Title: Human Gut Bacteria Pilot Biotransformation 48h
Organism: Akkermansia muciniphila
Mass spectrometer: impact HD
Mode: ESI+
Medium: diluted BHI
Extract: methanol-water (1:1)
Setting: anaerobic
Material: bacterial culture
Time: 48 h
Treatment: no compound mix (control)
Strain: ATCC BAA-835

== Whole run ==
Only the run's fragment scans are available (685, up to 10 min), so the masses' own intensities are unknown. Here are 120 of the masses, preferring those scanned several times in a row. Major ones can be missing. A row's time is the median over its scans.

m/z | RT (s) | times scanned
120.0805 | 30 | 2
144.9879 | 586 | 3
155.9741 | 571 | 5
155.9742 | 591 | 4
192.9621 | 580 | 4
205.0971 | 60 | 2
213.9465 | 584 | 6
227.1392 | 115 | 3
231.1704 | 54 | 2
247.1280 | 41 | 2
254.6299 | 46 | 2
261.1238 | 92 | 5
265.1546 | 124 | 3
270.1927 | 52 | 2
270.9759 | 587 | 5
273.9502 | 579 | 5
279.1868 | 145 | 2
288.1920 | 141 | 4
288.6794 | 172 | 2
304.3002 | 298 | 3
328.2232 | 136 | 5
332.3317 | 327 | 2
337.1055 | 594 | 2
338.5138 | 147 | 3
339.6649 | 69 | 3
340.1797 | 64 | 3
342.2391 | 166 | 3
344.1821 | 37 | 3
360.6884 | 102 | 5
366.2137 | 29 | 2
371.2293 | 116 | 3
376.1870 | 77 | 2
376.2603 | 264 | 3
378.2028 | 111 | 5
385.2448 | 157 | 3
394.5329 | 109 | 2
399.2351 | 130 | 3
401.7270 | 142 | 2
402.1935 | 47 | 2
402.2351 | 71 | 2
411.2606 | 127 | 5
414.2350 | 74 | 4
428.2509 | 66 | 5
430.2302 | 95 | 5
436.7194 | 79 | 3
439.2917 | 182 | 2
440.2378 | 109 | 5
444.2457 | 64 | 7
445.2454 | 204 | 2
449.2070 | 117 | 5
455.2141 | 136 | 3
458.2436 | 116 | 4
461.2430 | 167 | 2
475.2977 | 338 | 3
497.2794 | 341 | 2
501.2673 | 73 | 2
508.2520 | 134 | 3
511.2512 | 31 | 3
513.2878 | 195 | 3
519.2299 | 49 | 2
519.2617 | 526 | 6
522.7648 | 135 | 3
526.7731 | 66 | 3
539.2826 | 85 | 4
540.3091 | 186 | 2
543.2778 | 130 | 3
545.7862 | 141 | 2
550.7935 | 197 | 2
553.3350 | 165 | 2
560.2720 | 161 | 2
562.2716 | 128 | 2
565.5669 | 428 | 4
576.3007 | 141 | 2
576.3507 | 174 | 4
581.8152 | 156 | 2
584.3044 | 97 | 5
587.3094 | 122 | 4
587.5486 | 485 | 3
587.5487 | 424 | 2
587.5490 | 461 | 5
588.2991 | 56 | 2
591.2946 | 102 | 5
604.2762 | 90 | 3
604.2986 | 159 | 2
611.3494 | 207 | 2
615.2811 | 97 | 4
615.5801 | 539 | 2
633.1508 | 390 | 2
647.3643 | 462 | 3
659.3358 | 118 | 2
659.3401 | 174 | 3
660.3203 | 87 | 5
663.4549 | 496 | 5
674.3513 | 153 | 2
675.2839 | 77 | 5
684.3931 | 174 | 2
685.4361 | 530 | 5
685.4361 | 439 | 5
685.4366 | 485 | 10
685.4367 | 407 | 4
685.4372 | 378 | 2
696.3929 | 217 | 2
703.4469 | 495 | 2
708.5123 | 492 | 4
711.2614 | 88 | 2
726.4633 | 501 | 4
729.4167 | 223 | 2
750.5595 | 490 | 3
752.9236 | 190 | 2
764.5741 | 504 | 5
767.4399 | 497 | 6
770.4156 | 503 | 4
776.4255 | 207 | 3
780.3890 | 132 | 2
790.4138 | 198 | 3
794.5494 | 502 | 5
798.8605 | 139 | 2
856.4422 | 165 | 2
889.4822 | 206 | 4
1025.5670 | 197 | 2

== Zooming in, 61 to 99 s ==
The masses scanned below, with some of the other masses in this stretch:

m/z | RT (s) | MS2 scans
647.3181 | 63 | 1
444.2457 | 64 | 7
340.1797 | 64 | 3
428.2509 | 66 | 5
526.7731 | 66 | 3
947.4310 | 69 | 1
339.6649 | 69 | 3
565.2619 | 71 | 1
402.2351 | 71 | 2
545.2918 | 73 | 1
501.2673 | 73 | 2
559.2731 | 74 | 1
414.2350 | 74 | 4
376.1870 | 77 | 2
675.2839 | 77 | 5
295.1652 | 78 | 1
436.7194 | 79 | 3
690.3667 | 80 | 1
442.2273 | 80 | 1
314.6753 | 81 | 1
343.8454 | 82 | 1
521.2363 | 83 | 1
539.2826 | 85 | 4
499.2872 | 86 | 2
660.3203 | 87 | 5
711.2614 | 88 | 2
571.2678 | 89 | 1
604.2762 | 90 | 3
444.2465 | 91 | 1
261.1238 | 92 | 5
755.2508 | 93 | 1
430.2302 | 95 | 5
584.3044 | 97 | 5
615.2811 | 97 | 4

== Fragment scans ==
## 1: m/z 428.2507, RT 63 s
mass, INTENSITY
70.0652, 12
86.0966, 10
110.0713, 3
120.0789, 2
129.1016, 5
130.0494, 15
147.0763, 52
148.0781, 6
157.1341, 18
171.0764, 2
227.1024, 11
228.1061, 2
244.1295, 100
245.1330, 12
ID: Assigned ions: 244.1295 C10H18N3O4+, 227.1024 C10H15N2O4+, 157.1341 C8H17N2O+, 147.0763 C5H11N2O3+, 130.0494 C5H8NO3+, 70.0652 C4H8N+. Likely formula C19H33N5O6 ([M+H]+, ion C19H34N5O6+). Confidence 0.98. Likely class: Polypeptides.
Structure candidates for C19H33N5O6 [M+H]+, most likely first:
  CCC(C)C(NC(=O)C(C)N)C(=O)N1CCCC1C(=O)NC(CCC(N)=O)C(=O)O (in silico) 13%
  CC(C)CC(NC(=O)C(C)N)C(=O)N1CCCC1C(=O)NC(CCC(N)=O)C(=O)O (in silico) 8%
  none of these 79%

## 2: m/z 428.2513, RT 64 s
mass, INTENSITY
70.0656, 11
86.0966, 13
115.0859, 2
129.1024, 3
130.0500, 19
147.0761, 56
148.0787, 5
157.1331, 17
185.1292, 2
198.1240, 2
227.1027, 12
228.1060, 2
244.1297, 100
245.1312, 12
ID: Likely formula C19H33N5O6 ([M+H]+, ion C19H34N5O6+). Confidence 0.97. Likely class: Polypeptides.
Structure candidates for C19H33N5O6 [M+H]+, most likely first:
  CCC(C)C(NC(=O)C(C)N)C(=O)N1CCCC1C(=O)NC(CCC(N)=O)C(=O)O (in silico) 14%
  CC(C)CC(NC(=O)C(C)N)C(=O)N1CCCC1C(=O)NC(CCC(N)=O)C(=O)O (in silico) 9%
  none of these 77%

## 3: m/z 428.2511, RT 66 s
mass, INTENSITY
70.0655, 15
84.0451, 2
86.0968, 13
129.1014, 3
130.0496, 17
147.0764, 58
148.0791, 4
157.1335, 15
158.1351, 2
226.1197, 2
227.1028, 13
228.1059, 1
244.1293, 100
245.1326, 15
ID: Assigned product ions: 244.1293 C10H18N3O4+, 147.0764 C5H11N2O3+, 130.0496 C5H8NO3+, 70.0655 C4H8N+. Likely formula C19H33N5O6 ([M+H]+, ion C19H34N5O6+). Confidence 0.99. Likely class: Polypeptides.
Structure candidates for C19H33N5O6 [M+H]+, most likely first:
  CCC(C)C(NC(=O)C(C)N)C(=O)N1CCCC1C(=O)NC(CCC(N)=O)C(=O)O (in silico) 10%
  CC(C)CC(NC(=O)C(C)N)C(=O)N1CCCC1C(=O)NC(CCC(N)=O)C(=O)O (in silico) 7%
  none of these 83%

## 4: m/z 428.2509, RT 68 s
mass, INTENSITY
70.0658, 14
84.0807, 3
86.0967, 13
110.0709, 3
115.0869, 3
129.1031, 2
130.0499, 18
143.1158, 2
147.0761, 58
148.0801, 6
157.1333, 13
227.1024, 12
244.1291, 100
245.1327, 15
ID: Likely formula C19H33N5O6 ([M+H]+, ion C19H34N5O6+). Confidence 0.97. Likely class: Polypeptides.
Structure candidates for C19H33N5O6 [M+H]+, most likely first:
  CCC(C)C(NC(=O)C(C)N)C(=O)N1CCCC1C(=O)NC(CCC(N)=O)C(=O)O (in silico) 14%
  CC(C)CC(NC(=O)C(C)N)C(=O)N1CCCC1C(=O)NC(CCC(N)=O)C(=O)O (in silico) 9%
  none of these 77%

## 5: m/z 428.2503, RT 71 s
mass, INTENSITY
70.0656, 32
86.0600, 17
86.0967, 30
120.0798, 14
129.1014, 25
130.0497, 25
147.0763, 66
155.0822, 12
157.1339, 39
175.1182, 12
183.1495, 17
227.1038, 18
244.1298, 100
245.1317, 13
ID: Likely formula C19H33N5O6 ([M+H]+, ion C19H34N5O6+). Confidence 0.88. Likely class: Polypeptides. A better scan would help confirm this.
Structure candidates for C19H33N5O6 [M+H]+, most likely first:
  CCC(C)C(NC(=O)C(C)N)C(=O)N1CCCC1C(=O)NC(CCC(N)=O)C(=O)O (in silico) 11%
  CC(C)CC(NC(=O)C(C)N)C(=O)N1CCCC1C(=O)NC(CCC(N)=O)C(=O)O (in silico) 7%
  none of these 82%

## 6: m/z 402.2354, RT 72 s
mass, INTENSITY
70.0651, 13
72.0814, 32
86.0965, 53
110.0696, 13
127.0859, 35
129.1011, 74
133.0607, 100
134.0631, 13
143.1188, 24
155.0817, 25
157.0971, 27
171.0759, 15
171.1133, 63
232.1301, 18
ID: Fragment formulas: 171.1133 C8H15N2O2+, 157.0971 C7H13N2O2+, 133.0607 C4H9N2O3+, 127.0859 C6H11N2O+, 86.0965 C5H12N+, 72.0814 C4H10N+. Likely formula C17H31N5O6 ([M+H]+, ion C17H32N5O6+). Confidence 0.96.
Structure candidates for C17H31N5O6 [M+H]+, most likely first:
  CC(C)CC(N)C(=O)NCC(=O)NC(C(=O)NC(CC(N)=O)C(=O)O)C(C)C (in silico) 6%
  CCC(C)C(N)C(=O)NCC(=O)NC(C(=O)NC(CC(N)=O)C(=O)O)C(C)C (in silico) 4%
  none of these 90%

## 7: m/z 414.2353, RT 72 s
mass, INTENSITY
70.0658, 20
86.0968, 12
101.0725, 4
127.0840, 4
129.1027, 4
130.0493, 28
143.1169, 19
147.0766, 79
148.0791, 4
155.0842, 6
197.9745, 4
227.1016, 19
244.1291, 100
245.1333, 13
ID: Fragment formulas: 244.1291 C10H18N3O4+, 147.0766 C5H11N2O3+, 130.0493 C5H8NO3+. Likely formula C18H31N5O6 ([M+H]+, ion C18H32N5O6+). Confidence 0.97. Likely class: Polypeptides.
Structure candidates for C18H31N5O6 [M+H]+, most likely first:
  CC(C)CC(NC(=O)CN)C(=O)N1CCCC1C(=O)NC(CCC(N)=O)C(=O)O (in silico) 6%
  CCC(C)C(NC(=O)CN)C(=O)N1CCCC1C(=O)NC(CCC(N)=O)C(=O)O (in silico) 5%
  none of these 89%

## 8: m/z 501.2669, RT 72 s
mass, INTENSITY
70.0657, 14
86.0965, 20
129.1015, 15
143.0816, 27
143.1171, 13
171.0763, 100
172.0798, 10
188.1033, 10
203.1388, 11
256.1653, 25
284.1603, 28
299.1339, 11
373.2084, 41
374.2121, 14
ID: Assigned product ions: 373.2084 C16H29N4O6+, 171.0763 C7H11N2O3+. Likely formula C21H36N6O8 ([M+H]+, ion C21H37N6O8+). Confidence 0.90.
Structure candidates for C21H36N6O8 [M+H]+, most likely first:
  CCC(C)C(NC(=O)CNC(=O)C1CC(O)CN1C(=O)C(C)NC(=O)CN)C(=O)NC(C)C(=O)O (in silico) 11%
  none of these 89%

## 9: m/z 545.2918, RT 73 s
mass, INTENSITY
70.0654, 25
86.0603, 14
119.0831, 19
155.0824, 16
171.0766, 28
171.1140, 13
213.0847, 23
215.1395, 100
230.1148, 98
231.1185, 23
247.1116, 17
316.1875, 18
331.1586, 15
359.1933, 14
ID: Likely formula C23H40N6O9 ([M+H]+, ion C23H41N6O9+). Confidence 0.90. Likely class: Carboxylic acids and derivatives. A better scan would help confirm this.
Structure candidates for C23H40N6O9 [M+H]+, most likely first:
  CC(C)C(NC(=O)C1CCCN1C(=O)C(NC(=O)C(CCC(N)=O)NC(=O)C(N)C(C)O)C(C)O)C(=O)O (in silico) 18%
  none of these 82%

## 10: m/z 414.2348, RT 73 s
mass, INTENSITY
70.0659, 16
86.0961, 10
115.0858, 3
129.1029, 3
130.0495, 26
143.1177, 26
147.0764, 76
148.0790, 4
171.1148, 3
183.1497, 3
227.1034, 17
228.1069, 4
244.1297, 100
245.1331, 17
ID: Assigned product ions: 244.1297 C10H18N3O4+, 147.0764 C5H11N2O3+, 130.0495 C5H8NO3+. Likely formula C18H31N5O6 ([M+H]+, ion C18H32N5O6+). Confidence 0.97. Likely class: Polypeptides.
Structure candidates for C18H31N5O6 [M+H]+, most likely first:
  CC(C)CC(NC(=O)CN)C(=O)N1CCCC1C(=O)NC(CCC(N)=O)C(=O)O (in silico) 6%
  CCC(C)C(NC(=O)CN)C(=O)N1CCCC1C(=O)NC(CCC(N)=O)C(=O)O (in silico) 5%
  none of these 89%

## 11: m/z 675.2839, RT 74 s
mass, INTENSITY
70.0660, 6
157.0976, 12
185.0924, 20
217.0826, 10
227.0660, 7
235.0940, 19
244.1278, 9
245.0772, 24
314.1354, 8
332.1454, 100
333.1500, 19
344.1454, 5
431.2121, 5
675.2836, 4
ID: Fragment formulas: 314.1354 C13H20N3O6+, 185.0924 C8H13N2O3+, 157.0976 C7H13N2O2+. Likely formula C27H42N6O14 ([M+H]+, ion C27H43N6O14+). Confidence 0.97. Likely class: Polypeptides.

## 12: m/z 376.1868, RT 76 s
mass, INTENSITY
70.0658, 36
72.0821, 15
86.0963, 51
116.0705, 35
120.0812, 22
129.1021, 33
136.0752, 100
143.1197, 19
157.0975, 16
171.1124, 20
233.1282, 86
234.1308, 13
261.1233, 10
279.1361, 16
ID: [M+H]+ of C19H25N3O5; a weak lead is Pro-Tyr-Pro, O=C(NC(Cc1ccc(O)cc1)C(=O)N1CCCC1C(=O)O)C1CCCN1 or something close to it. A better scan would help confirm this. Confidence 0.51.
Structure candidates for C19H25N3O5 [M+H]+, most likely first:
  Pro-Tyr-Pro, O=C(NC(Cc1ccc(O)cc1)C(=O)N1CCCC1C(=O)O)C1CCCN1 23%
  Tyr-Pro-Pro, NC(Cc1ccc(O)cc1)C(=O)N1CCCC1C(=O)N1CCCC1C(=O)O 3%
  none of these 74%

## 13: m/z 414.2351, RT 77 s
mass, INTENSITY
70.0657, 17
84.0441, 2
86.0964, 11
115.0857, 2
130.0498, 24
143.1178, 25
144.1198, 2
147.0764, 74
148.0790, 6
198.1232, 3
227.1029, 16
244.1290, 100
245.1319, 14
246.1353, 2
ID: Fragment formulas: 244.1290 C10H18N3O4+, 147.0764 C5H11N2O3+. Likely formula C18H31N5O6 ([M+H]+, ion C18H32N5O6+). Confidence 0.98. Likely class: Polypeptides.
Structure candidates for C18H31N5O6 [M+H]+, most likely first:
  CC(C)CC(NC(=O)CN)C(=O)N1CCCC1C(=O)NC(CCC(N)=O)C(=O)O (in silico) 6%
  CCC(C)C(NC(=O)CN)C(=O)N1CCCC1C(=O)NC(CCC(N)=O)C(=O)O (in silico) 5%
  none of these 89%

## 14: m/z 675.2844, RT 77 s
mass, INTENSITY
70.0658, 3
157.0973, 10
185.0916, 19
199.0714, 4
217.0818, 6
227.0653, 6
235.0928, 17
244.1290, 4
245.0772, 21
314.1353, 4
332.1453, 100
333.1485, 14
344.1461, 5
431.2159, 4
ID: Assigned product ions: 344.1461 C14H22N3O7+, 314.1353 C13H20N3O6+, 244.1290 C10H18N3O4+, 227.0653 C9H11N2O5+, 185.0916 C8H13N2O3+, 157.0973 C7H13N2O2+. Likely formula C27H42N6O14 ([M+H]+, ion C27H43N6O14+). Confidence 0.99. Likely class: Polypeptides.

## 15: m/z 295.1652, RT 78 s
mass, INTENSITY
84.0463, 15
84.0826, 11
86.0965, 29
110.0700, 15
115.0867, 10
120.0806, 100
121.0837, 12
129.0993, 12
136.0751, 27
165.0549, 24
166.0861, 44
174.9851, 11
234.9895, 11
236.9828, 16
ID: Fragments: 166.0861 C9H12NO2+, 120.0806 C8H10N+. [M+H]+ of C15H22N2O4; a weak lead is H-Leu-Tyr-OH, CC(C)CC(N)C(=O)NC(Cc1ccc(O)cc1)C(=O)O or something close to it. Confidence 0.65. Likely class: Carboxylic acids and derivatives.
Structure candidates for C15H22N2O4 [M+H]+, most likely first:
  H-Leu-Tyr-OH, CC(C)CC(N)C(=O)NC(Cc1ccc(O)cc1)C(=O)O 8%
  2-(6-aminohexanoylamino)-3-(4-hydroxyphenyl)propanoic acid, NCCCCCC(=O)NC(Cc1ccc(O)cc1)C(=O)O 3%
  none of these 89%

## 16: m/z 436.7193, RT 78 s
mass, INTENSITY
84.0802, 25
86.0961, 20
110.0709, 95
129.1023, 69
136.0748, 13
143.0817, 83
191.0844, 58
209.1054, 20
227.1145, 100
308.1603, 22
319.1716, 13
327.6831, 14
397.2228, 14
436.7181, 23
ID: Small ions: 86.0961 C5H12N+, 84.0802 C5H10N+. Commonly read as 86.0961 (leucine or isoleucine immonium), 84.0802 (lysine or pipecolate immonium), though other structures fit.

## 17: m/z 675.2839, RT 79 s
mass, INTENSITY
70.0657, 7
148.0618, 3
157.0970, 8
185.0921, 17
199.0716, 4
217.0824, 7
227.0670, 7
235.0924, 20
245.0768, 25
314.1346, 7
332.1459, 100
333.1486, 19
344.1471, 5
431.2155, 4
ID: Fragments: 332.1459 C13H22N3O7+, 314.1346 C13H20N3O6+, 185.0921 C8H13N2O3+, 157.0970 C7H13N2O2+. Likely formula C27H42N6O14 ([M+H]+, ion C27H43N6O14+). Confidence 0.99. Likely class: Polypeptides.

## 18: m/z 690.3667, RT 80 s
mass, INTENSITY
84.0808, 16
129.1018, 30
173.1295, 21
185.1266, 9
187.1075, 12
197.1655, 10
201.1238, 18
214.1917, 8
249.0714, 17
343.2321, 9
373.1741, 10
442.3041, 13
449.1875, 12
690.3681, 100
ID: Likely formula C29H51N7O12 ([M+H]+, ion C29H52N7O12+). A better scan would help confirm this. Confidence 0.87.

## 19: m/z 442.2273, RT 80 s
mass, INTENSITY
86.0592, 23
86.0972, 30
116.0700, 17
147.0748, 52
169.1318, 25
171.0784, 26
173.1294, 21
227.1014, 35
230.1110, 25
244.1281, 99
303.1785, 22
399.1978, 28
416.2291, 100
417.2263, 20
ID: Small ions: 116.0700 C5H10NO2+, 86.0972 C5H12N+, 86.0592 C4H8NO+. Commonly read as 86.0972 (leucine or isoleucine immonium), though other structures fit.

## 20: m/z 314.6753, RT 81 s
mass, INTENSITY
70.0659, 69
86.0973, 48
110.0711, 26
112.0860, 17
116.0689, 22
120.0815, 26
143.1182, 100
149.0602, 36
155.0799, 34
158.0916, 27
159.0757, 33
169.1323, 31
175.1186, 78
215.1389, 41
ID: Small ions: 86.0973 C5H12N+, 70.0659 C4H8N+. Commonly read as 86.0973 (leucine or isoleucine immonium), 70.0659 (proline immonium), though other structures fit.

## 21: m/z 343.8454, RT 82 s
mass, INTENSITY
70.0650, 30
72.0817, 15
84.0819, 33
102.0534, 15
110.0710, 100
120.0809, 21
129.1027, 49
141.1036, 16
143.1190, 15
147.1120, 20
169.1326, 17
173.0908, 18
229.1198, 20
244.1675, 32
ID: Small ions: 143.1190 C7H15N2O+, 120.0809 C8H10N+, 84.0819 C5H10N+, 72.0817 C4H10N+, 70.0650 C4H8N+. Commonly read as 120.0809 (phenylalanine immonium), 84.0819 (lysine or pipecolate immonium), 70.0650 (proline immonium), though other structures fit.

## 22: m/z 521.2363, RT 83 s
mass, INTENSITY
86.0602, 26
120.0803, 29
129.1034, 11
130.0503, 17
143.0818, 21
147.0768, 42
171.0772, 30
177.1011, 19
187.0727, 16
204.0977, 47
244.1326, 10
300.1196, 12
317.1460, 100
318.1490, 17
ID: Peaks explained: 317.1460 C12H21N4O6+, 204.0977 C7H14N3O4+, 171.0772 C7H11N2O3+, 147.0768 C5H11N2O3+, 120.0803 C8H10N+, 86.0602 C4H8NO+. Likely formula C23H32N6O8 ([M+H]+, ion C23H33N6O8+). Confidence 0.82.
Structure candidates for C23H32N6O8 [M+H]+, most likely first:
  NCC(=O)NC(Cc1ccccc1)C(=O)N1CC(O)CC1C(=O)NCC(=O)NC(CCC(N)=O)C(=O)O (in silico) 21%
  none of these 79%

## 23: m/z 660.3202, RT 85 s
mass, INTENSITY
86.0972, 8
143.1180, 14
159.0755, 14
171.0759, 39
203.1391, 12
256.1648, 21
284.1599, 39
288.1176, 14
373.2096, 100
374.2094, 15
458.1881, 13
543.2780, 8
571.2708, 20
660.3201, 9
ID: Assigned product ions: 256.1648 C12H22N3O3+, 171.0759 C7H11N2O3+. Tentative composition C27H46N7O12+. Confidence 0.52.

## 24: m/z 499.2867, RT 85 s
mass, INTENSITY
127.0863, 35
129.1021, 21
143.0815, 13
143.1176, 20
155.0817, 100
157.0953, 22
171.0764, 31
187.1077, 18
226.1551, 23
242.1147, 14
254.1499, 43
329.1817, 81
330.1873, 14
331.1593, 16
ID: Peaks explained: 329.1817 C14H25N4O5+, 254.1499 C12H20N3O3+, 226.1551 C11H20N3O2+, 171.0764 C7H11N2O3+, 155.0817 C7H11N2O2+, 127.0863 C6H11N2O+. Tentative composition C22H39N6O7+. Confidence 0.67.

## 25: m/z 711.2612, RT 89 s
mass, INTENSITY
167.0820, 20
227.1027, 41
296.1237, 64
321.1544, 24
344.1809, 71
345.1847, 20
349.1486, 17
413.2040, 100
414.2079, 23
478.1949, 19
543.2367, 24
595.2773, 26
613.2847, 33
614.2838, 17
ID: Mass differences fit H3PO4 to 613.2847.

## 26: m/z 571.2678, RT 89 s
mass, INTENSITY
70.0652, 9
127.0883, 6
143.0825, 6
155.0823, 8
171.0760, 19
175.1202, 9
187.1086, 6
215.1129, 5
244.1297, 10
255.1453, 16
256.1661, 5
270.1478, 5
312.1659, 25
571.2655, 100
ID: Small ions: 70.0652 C4H8N+. Commonly read as 70.0652 (proline immonium), though other structures fit.

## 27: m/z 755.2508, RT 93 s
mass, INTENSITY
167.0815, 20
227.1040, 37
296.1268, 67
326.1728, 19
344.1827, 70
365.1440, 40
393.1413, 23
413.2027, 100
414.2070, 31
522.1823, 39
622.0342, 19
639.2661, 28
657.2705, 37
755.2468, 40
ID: Mass differences fit H3PO4 to 657.2705.

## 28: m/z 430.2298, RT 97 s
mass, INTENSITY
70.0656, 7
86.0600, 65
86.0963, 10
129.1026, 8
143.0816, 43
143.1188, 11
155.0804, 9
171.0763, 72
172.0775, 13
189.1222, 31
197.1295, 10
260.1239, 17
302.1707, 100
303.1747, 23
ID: Likely formula C18H31N5O7 ([M+H]+, ion C18H32N5O7+). Confidence 0.86. Likely class: Carboxylic acids and derivatives. A better scan would help confirm this.

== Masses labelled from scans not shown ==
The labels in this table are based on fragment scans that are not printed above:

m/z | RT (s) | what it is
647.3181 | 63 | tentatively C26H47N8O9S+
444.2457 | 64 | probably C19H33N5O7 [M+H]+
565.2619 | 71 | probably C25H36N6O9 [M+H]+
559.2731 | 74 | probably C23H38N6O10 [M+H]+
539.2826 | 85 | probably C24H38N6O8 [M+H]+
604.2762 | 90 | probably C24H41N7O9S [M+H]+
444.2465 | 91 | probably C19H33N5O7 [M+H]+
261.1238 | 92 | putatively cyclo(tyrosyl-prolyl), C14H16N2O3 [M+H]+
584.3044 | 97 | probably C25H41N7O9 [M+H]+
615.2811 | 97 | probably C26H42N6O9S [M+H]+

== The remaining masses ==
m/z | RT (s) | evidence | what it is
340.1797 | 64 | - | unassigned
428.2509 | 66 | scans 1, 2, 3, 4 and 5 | probably C19H33N5O6 [M+H]+
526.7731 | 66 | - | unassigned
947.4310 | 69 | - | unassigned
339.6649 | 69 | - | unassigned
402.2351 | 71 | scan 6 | probably C17H31N5O6 [M+H]+
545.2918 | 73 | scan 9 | probably C23H40N6O9 [M+H]+
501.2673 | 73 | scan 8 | probably C21H36N6O8 [M+H]+
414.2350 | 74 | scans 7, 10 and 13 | probably C18H31N5O6 [M+H]+
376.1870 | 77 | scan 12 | tentatively Pro-Tyr-Pro or an isomer, C19H25N3O5 [M+H]+
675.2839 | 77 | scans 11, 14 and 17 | probably C27H42N6O14 [M+H]+
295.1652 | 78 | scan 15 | tentatively H-Leu-Tyr-OH or an isomer, C15H22N2O4 [M+H]+
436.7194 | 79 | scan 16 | unassigned
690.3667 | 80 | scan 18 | probably C29H51N7O12 [M+H]+
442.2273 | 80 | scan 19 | unassigned
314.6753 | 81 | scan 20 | unassigned
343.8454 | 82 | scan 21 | unassigned
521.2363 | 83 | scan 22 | probably C23H32N6O8 [M+H]+
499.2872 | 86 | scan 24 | tentatively C22H39N6O7+
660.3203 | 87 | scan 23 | tentatively C27H46N7O12+
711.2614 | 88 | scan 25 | unassigned
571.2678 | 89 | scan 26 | unassigned
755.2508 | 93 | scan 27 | unassigned
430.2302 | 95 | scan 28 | probably C18H31N5O7 [M+H]+